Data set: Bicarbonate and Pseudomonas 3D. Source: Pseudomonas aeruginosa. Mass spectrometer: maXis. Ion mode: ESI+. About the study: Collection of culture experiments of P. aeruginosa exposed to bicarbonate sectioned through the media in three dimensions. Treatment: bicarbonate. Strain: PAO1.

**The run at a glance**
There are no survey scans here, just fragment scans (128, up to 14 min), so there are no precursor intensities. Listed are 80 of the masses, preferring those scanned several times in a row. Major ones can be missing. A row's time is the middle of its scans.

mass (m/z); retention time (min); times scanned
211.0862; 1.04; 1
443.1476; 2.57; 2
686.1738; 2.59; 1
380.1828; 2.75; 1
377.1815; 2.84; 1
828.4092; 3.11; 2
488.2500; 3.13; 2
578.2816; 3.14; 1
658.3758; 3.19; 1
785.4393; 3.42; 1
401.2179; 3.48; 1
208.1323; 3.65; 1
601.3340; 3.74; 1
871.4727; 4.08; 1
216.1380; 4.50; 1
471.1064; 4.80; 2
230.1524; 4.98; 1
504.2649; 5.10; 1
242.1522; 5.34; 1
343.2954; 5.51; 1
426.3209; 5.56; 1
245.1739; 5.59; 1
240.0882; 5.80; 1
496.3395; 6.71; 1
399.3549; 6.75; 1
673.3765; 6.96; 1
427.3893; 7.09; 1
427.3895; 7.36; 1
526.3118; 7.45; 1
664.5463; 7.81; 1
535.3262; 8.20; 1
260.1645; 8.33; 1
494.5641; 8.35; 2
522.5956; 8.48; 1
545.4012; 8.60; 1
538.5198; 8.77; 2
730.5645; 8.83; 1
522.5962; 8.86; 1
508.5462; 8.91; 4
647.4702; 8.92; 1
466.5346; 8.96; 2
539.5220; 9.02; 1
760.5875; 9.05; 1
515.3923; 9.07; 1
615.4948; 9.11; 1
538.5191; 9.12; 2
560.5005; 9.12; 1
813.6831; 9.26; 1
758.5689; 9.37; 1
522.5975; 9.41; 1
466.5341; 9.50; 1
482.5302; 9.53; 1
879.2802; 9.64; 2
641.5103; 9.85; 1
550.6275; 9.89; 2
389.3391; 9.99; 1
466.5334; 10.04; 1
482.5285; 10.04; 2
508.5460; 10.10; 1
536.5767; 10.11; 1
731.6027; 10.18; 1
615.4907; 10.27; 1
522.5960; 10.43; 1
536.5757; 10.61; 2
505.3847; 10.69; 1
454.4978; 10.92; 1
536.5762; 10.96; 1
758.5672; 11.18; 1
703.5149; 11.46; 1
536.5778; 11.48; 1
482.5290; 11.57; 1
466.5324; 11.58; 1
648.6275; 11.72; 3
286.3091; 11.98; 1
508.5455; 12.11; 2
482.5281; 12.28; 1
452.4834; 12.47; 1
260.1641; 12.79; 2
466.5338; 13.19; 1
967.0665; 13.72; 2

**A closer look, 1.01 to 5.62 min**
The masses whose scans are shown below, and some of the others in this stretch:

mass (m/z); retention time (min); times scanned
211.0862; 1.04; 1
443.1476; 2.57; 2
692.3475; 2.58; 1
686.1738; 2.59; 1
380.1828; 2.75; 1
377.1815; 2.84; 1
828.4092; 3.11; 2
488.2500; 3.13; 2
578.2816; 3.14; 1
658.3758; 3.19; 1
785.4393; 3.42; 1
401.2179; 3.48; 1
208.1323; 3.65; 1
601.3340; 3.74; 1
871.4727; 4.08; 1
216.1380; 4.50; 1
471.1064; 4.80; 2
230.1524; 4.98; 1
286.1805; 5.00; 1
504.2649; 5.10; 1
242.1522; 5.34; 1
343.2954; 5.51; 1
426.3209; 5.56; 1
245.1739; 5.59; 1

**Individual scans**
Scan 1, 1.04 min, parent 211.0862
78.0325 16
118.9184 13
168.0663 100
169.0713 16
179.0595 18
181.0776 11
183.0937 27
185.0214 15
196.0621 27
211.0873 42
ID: C13H11N2O+; most likely C13H10N2O as [M+H]+. No structure assigned. Some main peaks are unassigned, so the spectrum may be mixed.

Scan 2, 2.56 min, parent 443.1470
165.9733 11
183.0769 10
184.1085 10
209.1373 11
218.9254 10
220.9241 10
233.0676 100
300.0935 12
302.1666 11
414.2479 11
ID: Best ion formula, uncertain: C26H20N4NaO2+. This ion alone may not settle the call. Confidence 0.58.

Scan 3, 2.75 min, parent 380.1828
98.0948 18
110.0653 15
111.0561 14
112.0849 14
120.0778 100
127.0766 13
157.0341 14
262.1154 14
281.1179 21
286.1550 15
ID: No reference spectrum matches. No formula scored well. Fragments with one fitting formula: 111.0561 C5H7N2O+.

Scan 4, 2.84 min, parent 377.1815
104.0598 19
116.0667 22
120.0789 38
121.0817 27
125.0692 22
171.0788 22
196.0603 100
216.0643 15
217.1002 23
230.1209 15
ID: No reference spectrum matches. No formula scored well.

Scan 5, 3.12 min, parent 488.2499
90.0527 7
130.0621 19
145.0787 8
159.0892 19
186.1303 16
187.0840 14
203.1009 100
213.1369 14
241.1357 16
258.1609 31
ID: Best ion formula, uncertain: C24H34N5O6+. This ion alone may not settle the call. Confidence 0.58.

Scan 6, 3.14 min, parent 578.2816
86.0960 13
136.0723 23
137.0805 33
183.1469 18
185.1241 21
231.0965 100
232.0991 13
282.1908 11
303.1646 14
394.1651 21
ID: Best ion formula, uncertain: C27H40N5O9+. This scan alone may not settle the call. Confidence 0.75.

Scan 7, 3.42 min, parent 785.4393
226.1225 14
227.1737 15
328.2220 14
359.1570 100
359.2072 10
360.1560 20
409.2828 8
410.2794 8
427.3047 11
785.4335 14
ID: C35H61N8O12+; most likely C35H60N8O12 as [M+H]+. No structure assigned. This scan alone may not settle the call. Confidence 0.89.

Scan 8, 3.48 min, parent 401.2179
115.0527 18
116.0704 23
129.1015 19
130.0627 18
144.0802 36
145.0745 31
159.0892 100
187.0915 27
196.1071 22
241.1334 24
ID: Tentatively CC(C)C(NC(=O)C(N)Cc1c[nH]c2ccccc12)C(=O)N1CCCC1C(=O)O or a related isomer (C21H28N4O4, [M+H]+). Confidence 0.68. Likely class: Carboxylic acids and derivatives. This scan alone may not settle the call.

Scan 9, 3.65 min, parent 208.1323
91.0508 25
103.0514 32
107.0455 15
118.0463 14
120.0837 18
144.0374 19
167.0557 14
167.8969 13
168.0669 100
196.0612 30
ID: Best ion formula, uncertain: C12H18NO2+. Some main peaks are unassigned, so the spectrum may be mixed.

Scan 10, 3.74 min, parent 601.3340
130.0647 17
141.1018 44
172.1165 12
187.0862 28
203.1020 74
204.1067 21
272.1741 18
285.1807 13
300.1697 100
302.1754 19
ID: C30H45N6O7+; most likely C30H44N6O7 as [M+H]+. No structure assigned. Confidence 0.89. Likely class: Polypeptides. This scan alone may not settle the call.
Ranked candidates for C30H44N6O7 [M+H]+: CC(C)CC(N)C(=O)NC(Cc1c[nH]c2ccccc12)C(=O)NC(C(=O)N1CCCC1C(=O)NC(CO)C(=O)O)C(C)C (in silico), p=12%; CCC(C)C(N)C(=O)NC(Cc1c[nH]c2ccccc12)C(=O)NC(C(=O)N1CCCC1C(=O)NC(CO)C(=O)O)C(C)C (in silico), p=4%; not listed, p=84%

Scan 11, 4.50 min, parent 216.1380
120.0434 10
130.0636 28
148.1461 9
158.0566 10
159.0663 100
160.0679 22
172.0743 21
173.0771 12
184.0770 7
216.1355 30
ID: Ion formula C14H18NO+; adduct and structure open. This scan alone may not settle the call. Some main peaks are unassigned, so the spectrum may be mixed.

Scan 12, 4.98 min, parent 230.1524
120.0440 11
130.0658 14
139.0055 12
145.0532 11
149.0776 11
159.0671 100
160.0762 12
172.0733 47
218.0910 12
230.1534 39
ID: Best ion formula, uncertain: C15H20NO+. Confidence 0.60. Likely class: Quinolines and derivatives.
Ranked candidates for C15H19NO [M+H]+: 2-hexyl-1H-quinolin-4-one, CCCCCCc1cc(=O)c2ccccc2[nH]1 (in silico), p=11%; not listed, p=89%

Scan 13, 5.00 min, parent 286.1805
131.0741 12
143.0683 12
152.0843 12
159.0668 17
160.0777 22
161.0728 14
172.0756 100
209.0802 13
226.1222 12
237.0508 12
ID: C18H24NO2+; most likely C18H23NO2 as [M+H]+. No structure assigned. Confidence 0.84.

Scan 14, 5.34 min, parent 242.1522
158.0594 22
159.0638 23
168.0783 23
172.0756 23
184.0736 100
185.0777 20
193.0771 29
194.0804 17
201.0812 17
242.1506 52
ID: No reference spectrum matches. No formula scored well.

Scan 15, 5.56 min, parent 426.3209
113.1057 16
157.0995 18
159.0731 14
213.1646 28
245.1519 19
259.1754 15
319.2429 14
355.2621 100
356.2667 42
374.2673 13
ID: Likely cholic acid, CC(CCC(=O)O)C1CCC2C3C(O)CC4CC(O)CCC4(C)C3CC(O)C12C or a close isomer (C24H40O5, [M+NH4]+). Some main peaks are unassigned, so the spectrum may be mixed.

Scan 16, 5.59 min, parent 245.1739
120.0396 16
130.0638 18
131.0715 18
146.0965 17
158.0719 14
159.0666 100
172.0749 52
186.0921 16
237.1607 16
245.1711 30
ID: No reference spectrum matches. No formula scored well.

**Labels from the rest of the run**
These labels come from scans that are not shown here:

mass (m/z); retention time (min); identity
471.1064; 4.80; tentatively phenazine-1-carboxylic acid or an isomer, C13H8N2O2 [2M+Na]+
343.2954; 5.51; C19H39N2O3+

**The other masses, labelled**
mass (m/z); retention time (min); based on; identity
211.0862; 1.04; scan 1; probably C13H10N2O [M+H]+ (the spectrum may be mixed)
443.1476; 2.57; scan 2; tentatively C26H20N4NaO2+
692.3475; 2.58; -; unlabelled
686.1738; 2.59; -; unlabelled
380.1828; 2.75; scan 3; unlabelled
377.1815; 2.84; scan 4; unlabelled
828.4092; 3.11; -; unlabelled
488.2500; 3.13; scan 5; tentatively C24H34N5O6+
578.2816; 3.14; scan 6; tentatively C27H40N5O9+
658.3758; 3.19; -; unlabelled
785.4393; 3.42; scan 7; probably C35H60N8O12 [M+H]+
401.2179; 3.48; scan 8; tentatively CC(C)C(NC(=O)C(N)Cc1c[nH]c2ccccc12)C(=O)N1CCCC1C(=O)O or an isomer, C21H28N4O4 [M+H]+
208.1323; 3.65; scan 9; tentatively C12H18NO2+ (the spectrum may be mixed)
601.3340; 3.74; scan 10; probably C30H44N6O7 [M+H]+
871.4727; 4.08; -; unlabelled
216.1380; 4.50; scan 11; probably C14H18NO+ (the spectrum may be mixed)
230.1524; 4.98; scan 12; tentatively C15H20NO+
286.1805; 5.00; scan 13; probably C18H23NO2 [M+H]+
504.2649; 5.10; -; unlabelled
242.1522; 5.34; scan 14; unlabelled
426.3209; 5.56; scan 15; likely cholic acid or an isomer, C24H40O5 [M+NH4]+ (the spectrum may be mixed)
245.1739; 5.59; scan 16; unlabelled